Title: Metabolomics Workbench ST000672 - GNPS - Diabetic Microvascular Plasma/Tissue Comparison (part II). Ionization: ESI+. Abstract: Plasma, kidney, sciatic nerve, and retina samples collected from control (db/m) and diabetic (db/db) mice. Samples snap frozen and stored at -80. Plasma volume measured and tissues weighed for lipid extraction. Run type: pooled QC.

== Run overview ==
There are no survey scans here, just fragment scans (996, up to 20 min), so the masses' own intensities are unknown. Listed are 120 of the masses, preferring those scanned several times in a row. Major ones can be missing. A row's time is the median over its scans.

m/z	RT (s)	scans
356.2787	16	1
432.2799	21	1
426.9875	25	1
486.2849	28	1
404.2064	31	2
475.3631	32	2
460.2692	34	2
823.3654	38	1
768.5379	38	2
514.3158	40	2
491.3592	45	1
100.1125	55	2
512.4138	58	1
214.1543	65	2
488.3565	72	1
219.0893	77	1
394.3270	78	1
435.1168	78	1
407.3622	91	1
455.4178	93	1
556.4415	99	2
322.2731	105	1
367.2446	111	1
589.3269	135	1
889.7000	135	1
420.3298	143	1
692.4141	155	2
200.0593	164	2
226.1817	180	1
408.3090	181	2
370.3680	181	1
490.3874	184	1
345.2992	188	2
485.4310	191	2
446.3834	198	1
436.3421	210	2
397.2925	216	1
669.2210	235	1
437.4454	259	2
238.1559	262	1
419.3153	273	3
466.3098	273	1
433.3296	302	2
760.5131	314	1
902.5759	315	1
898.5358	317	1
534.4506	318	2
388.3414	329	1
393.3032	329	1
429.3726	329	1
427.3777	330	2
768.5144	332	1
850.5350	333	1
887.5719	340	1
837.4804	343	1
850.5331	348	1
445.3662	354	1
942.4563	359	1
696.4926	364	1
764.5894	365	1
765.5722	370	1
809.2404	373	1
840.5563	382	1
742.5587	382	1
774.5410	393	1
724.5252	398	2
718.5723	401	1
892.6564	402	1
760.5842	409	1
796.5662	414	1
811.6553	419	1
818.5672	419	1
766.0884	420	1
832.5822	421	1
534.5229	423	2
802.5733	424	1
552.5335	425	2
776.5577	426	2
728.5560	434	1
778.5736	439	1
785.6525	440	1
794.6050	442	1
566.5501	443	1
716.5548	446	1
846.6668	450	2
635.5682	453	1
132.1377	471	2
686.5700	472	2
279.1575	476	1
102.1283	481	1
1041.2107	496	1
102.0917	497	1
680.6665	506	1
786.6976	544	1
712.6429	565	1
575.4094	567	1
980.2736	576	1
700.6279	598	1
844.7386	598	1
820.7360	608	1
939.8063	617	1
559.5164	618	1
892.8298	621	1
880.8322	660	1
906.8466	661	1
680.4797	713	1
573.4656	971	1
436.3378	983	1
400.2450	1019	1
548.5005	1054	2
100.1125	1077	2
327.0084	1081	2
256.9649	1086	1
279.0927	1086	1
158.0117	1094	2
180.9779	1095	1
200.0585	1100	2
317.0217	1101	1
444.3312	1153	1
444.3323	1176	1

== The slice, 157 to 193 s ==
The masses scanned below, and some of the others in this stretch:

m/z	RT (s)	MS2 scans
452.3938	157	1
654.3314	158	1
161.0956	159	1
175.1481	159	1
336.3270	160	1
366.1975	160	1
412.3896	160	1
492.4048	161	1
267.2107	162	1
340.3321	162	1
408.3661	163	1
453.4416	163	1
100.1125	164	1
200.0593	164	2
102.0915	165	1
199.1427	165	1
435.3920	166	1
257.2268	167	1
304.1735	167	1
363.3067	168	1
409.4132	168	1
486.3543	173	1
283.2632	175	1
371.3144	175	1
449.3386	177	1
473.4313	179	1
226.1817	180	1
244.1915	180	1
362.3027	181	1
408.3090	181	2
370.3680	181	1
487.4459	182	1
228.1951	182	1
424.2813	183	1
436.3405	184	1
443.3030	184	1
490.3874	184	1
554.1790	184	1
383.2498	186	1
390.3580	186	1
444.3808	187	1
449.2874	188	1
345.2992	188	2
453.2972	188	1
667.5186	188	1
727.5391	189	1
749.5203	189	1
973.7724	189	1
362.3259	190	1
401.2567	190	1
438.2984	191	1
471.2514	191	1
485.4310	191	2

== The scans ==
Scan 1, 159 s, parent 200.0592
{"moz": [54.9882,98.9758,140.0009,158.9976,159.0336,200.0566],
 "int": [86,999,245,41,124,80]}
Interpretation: Probably not a sample metabolite as such: calcium adduct ion, CaC7H14NO3+.

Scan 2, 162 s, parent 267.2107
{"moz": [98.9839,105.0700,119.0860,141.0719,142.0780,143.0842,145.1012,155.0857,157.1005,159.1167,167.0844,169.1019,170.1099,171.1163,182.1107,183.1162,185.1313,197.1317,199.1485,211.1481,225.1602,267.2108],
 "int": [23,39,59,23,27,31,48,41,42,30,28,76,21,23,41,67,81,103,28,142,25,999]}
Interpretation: The ion is C20H27+.
Peak formulas, by exact mass: 105.0700 = C8H9+ (loss of C12H18); 119.0860 = C9H11+ (loss of C11H16); 142.0780 = C11H10+•; 145.1012 = C11H13+ (loss of C9H14); 155.0857 = C12H11+ (loss of C8H16); 157.1005 = C12H13+ (loss of C8H14); 159.1167 = C12H15+ (loss of C8H12); 167.0844 = C13H11+ (loss of C7H16); 169.1019 = C13H13+ (loss of C7H14); 170.1099 = C13H14+•; 171.1163 = C13H15+ (loss of C7H12); 183.1162 = C14H15+ (loss of C6H12); 185.1313 = C14H17+ (loss of C6H10); 197.1317 = C15H17+ (loss of C5H10); 199.1485 = C15H19+ (loss of C5H8); 211.1481 = C16H19+ (loss of C4H8); 267.2108 = C20H27+ precursor

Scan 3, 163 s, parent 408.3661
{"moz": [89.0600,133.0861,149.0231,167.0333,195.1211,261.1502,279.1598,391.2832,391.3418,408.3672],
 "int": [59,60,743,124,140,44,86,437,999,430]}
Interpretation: Tentatively 2-[2-[2-(2-tetradecoxyethoxy)ethoxy]ethoxy]ethanol, CCCCCCCCCCCCCCOCCOCCOCCOCCO or a related isomer (C22H46O5, [M+NH4]+).

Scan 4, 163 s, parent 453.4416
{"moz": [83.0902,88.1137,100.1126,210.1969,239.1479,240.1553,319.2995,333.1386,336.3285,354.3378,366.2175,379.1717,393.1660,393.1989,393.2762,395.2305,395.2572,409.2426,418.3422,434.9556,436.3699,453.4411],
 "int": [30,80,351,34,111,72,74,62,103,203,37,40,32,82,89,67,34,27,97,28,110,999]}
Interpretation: Fragments with one fitting formula: 100.1126 C6H14N+.

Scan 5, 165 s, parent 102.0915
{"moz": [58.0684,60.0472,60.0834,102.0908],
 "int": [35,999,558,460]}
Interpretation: Best ion formula, uncertain: C5H12NO+.

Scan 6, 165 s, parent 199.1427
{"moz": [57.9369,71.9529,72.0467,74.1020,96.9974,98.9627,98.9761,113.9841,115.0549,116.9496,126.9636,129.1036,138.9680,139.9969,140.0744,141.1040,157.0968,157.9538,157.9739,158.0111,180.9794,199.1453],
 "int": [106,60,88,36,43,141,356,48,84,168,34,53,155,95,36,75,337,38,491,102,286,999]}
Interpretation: Neutral losses: C3H6 to 157.0968.

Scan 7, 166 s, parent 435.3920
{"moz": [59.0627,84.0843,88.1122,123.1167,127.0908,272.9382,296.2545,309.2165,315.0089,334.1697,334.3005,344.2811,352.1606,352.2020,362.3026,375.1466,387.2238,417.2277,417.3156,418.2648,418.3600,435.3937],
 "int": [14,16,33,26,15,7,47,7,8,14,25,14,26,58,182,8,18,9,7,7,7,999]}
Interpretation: Fragments with one fitting formula: 123.1167 C9H15+, 88.1122 C5H14N+.

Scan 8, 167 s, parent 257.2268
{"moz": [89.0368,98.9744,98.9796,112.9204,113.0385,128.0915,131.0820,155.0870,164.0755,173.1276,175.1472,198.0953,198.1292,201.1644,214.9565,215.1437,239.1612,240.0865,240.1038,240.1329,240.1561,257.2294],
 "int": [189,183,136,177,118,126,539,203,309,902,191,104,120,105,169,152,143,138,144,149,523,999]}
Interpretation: Neutral losses: C4H8 to 201.1644.

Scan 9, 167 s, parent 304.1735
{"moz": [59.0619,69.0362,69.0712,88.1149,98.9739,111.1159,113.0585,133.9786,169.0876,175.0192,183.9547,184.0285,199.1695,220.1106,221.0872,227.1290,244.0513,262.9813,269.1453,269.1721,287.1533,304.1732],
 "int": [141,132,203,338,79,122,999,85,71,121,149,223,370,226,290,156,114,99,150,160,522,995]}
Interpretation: Best ion formula, uncertain: C14H26NO6+. This spectrum alone may not be enough to confirm it.

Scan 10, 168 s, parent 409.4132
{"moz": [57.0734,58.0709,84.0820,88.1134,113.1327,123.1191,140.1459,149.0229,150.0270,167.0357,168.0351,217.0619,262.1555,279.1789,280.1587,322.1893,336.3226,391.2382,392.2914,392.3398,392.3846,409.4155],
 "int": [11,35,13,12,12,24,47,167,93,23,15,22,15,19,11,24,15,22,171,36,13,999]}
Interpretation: Fragments with one fitting formula: 113.1327 C8H17+, 84.0820 C5H10N+.

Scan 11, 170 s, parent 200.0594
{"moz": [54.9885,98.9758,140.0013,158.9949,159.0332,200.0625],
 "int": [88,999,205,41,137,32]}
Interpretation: Probably not a sample metabolite as such: calcium adduct ion, CaC7H14NO3+.

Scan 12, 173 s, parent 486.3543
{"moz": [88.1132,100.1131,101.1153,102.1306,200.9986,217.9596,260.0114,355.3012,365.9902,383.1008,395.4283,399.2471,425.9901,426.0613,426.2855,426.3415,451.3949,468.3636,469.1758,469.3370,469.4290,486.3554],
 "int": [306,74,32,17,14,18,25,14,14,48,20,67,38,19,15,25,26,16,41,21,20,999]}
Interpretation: Best ion formula, uncertain: C28H49NNaO4+. This ion alone may not settle the call.
Peak formulas, by exact mass: 88.1132 = C5H14N+; 100.1131 = C6H14N+; 355.3012 = C25H39O+; 486.3554 = C28H49NNaO4+ precursor

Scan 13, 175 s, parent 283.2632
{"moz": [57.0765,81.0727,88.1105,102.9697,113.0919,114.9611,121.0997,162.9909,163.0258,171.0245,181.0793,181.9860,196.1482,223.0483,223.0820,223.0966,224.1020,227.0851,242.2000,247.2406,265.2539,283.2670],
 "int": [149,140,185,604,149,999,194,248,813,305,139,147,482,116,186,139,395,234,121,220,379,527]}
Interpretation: Best ion formula, uncertain: C18H35O2+. Much of the strong signal is not assigned to this ion.

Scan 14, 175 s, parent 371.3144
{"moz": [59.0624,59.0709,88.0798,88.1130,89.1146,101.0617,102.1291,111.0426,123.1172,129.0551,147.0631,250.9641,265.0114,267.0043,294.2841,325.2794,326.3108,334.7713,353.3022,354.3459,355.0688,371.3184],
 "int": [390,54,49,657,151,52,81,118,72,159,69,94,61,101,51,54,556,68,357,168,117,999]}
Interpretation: Best ion formula, uncertain: C22H43O4+.

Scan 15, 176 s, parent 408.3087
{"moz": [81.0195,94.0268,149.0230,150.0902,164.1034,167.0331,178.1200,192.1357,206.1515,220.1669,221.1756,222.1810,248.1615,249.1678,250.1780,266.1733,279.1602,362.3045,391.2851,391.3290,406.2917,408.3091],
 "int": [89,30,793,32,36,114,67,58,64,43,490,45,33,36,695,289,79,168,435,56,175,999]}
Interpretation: Best ion formula, uncertain: C24H42NO4+. Class: Benzene and substituted derivatives. This scan alone may not settle the call.
Peak formulas, by exact mass: 149.0230 = C8H5O3+; 150.0902 = C9H12NO+; 167.0331 = C8H7O4+; 221.1756 = C11H25O4+ (loss of C13H17N); 266.1733 = C15H24NO3+ (loss of C9H18O); 279.1602 = C16H23O4+ (loss of C8H19N); 362.3045 = C23H40NO2+ (loss of CH2O2); 391.2851 = C24H39O4+ (loss of NH3); 408.3091 = C24H42NO4+ precursor

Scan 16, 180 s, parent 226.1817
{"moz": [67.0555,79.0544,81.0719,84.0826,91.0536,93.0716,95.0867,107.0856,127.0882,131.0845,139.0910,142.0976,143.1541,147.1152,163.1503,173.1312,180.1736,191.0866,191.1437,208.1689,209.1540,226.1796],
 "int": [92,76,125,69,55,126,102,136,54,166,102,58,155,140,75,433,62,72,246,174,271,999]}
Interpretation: The ion is C13H24NO2+. This scan alone may not settle the call.
Peak formulas, by exact mass: 79.0544 = C6H7+ (loss of C7H17NO2); 91.0536 = C7H7+; 95.0867 = C7H11+ (loss of C6H13NO2); 107.0856 = C8H11+ (loss of C5H13NO2); 131.0845 = C10H11+; 173.1312 = C13H17+ (loss of 2 H2O + NH3); 180.1736 = C12H22N+ (loss of CH2O2); 191.1437 = C13H19O+ (loss of H2O + NH3); 208.1689 = C13H22NO+ (loss of H2O); 209.1540 = C13H21O2+ (loss of NH3); 226.1796 = C13H24NO2+ precursor

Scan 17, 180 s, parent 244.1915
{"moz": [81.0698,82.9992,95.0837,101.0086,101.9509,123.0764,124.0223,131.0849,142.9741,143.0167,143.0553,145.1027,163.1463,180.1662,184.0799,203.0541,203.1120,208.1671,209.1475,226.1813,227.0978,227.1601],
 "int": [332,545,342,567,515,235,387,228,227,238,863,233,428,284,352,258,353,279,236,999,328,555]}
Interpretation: Neutral losses: H2O to 226.1813. Fragments with one fitting formula: 81.0698 C6H9+.

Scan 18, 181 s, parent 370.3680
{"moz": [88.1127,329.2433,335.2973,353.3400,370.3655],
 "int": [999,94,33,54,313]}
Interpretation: The ion is C23H48NO2+. This scan alone may not settle the call.
Peak formulas, by exact mass: 88.1127 = C5H14N+; 353.3400 = C23H45O2+ (loss of NH3); 370.3655 = C23H48NO2+ precursor

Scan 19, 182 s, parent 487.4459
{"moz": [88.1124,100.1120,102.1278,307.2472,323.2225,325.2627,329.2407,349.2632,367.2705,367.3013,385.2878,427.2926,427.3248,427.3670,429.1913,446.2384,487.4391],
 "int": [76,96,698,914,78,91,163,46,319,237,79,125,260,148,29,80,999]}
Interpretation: Fragments with one fitting formula: 102.1278 C6H16N+, 100.1120 C6H14N+, 88.1124 C5H14N+.

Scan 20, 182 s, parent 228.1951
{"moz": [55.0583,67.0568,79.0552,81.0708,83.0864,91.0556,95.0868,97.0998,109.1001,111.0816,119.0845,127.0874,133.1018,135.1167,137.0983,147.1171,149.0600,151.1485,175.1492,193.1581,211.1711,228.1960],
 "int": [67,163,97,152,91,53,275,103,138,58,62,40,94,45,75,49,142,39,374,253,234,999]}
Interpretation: The ion is C13H26NO2+. Class: Fatty Acyls.
Peak formulas, by exact mass: 79.0552 = C6H7+; 81.0708 = C6H9+ (loss of C7H17NO2); 83.0864 = C6H11+ (loss of C7H15NO2); 109.1001 = C8H13+ (loss of C5H13NO2); 111.0816 = C7H11O+ (loss of C6H15NO); 119.0845 = C9H11+; 133.1018 = C10H13+; 135.1167 = C10H15+; 147.1171 = C11H15+; 151.1485 = C11H19+ (loss of C2H7NO2); 175.1492 = C13H19+ (loss of 2 H2O + NH3); 193.1581 = C13H21O+ (loss of H2O + NH3); 228.1960 = C13H26NO2+ precursor

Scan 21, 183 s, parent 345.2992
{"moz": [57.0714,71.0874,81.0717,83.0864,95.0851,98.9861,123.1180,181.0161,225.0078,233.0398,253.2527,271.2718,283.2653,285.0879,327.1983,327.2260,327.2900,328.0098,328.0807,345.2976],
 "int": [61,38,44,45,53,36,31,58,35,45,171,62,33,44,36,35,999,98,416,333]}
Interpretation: Tentatively the lipid MG 17:0 (C20H40O4, [M+H]+). This scan alone may not settle the call.
Peak formulas, by exact mass: 83.0864 = C6H11+; 95.0851 = C7H11+; 253.2527 = C17H33O+ (loss of C3H8O3); 327.2900 = C20H39O3+ (loss of H2O); 345.2976 = C20H41O4+ precursor

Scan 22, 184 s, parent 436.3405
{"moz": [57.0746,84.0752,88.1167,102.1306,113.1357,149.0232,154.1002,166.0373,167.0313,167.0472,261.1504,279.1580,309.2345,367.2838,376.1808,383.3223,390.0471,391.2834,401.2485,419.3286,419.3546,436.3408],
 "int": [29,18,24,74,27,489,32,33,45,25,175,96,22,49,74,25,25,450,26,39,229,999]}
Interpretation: Best ion formula, uncertain: C26H46NO4+. This scan alone may not settle the call.
Candidates for C26H42O4 [M+NH4]+, with the chance of each: Dinonyl phthalate, CCCCCCCCCOC(=O)c1ccccc1C(=O)OCCCCCCCCC, p=0.10; bis(2-ethylheptyl) benzene-1,2-dicarboxylate, CCCCCC(CC)COC(=O)c1ccccc1C(=O)OCC(CC)CCCCC, p=0.04; Octyl decyl phthalate, CCCCCCCCCCOC(=O)c1ccccc1C(=O)OCCCCCCCC, p=0.04; 2-octadecoxycarbonylbenzoic acid, CCCCCCCCCCCCCCCCCCOC(=O)c1ccccc1C(=O)O, p=0.03; none of these, p=0.79
Peak formulas, by exact mass: 149.0232 = C8H5O3+; 279.1580 = C16H23O4+ (loss of C10H23N); 367.2838 = C22H39O4+ (loss of C4H7N); 391.2834 = C24H39O4+ (loss of C2H7N); 436.3408 = C26H46NO4+ precursor

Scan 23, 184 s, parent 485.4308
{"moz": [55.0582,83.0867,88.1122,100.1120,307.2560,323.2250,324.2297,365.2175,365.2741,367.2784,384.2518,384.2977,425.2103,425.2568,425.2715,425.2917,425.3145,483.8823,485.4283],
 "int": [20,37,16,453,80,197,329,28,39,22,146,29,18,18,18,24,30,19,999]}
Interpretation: Fragments with one fitting formula: 100.1120 C6H14N+, 83.0867 C6H11+.

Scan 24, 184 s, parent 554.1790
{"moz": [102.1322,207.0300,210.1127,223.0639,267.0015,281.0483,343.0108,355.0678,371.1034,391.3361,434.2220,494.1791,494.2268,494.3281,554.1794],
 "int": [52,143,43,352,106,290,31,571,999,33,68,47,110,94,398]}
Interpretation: Candidate ion formulas, none certain: C24H32N3O10S+ 0.16.

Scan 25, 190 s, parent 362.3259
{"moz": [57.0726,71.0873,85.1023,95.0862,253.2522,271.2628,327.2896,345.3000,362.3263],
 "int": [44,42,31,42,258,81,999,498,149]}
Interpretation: Comes out with scan 21, and together they fit one molecule, C20H40O4, as [M+H]+ there and [M+NH4]+ here. Probably MG 17:0, C20H40O4, as [M+NH4]+.
Peak formulas, by exact mass: 95.0862 = C7H11+; 253.2522 = C17H33O+; 271.2628 = C17H35O2+ (loss of C3H9NO2); 327.2896 = C20H39O3+ (loss of H2O + NH3); 345.3000 = C20H41O4+ (loss of NH3); 362.3263 = C20H44NO4+ precursor

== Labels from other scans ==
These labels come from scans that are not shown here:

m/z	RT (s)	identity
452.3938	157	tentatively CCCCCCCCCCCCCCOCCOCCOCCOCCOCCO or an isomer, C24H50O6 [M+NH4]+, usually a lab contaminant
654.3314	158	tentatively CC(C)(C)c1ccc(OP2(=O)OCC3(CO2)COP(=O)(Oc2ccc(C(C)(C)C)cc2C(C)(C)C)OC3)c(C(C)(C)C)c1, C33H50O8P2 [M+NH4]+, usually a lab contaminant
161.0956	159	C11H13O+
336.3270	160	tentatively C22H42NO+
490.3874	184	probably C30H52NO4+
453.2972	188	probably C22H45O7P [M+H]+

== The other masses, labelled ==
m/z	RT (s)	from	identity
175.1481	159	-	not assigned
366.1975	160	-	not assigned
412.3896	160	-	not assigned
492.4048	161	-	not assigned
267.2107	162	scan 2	C20H27+
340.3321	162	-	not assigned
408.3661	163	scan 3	tentatively 2-[2-[2-(2-tetradecoxyethoxy)ethoxy]ethoxy]ethanol or an isomer, C22H46O5 [M+NH4]+, usually a lab contaminant
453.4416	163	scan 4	not assigned
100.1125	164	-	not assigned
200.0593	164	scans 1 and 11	probably a calcium adduct ion
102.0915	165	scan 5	tentatively C5H12NO+
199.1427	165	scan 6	not assigned
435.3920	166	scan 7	not assigned
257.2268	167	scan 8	not assigned
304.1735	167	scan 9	tentatively C14H26NO6+
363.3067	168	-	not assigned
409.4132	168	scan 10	not assigned
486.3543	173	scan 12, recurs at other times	tentatively C28H49NNaO4+ (perhaps background, or a peak's tail)
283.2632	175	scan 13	tentatively C18H35O2+ (the spectrum may be mixed)
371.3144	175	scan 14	tentatively C22H43O4+
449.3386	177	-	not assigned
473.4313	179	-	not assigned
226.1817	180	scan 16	probably C13H24NO2+
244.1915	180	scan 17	not assigned
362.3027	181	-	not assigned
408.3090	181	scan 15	tentatively C24H42NO4+
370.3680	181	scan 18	probably C23H48NO2+
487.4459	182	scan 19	not assigned
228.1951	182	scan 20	C13H26NO2+
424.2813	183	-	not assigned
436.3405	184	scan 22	tentatively C26H46NO4+
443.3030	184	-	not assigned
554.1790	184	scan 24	not assigned
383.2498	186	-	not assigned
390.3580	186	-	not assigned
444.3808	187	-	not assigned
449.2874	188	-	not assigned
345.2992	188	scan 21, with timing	probably [M+H]+ of the molecule that gives 362.3259 (likely MG 17:0)
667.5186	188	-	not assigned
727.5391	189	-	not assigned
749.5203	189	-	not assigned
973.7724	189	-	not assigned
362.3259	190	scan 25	likely MG 17:0, C20H40O4 [M+NH4]+
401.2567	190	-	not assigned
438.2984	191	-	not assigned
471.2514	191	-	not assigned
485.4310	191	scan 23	not assigned

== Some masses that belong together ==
- At 190 s, 2 masses probably come from one molecule, likely MG 17:0 (C20H40O4): 362.3259 [M+NH4]+ and 345.2992 [M+H]+.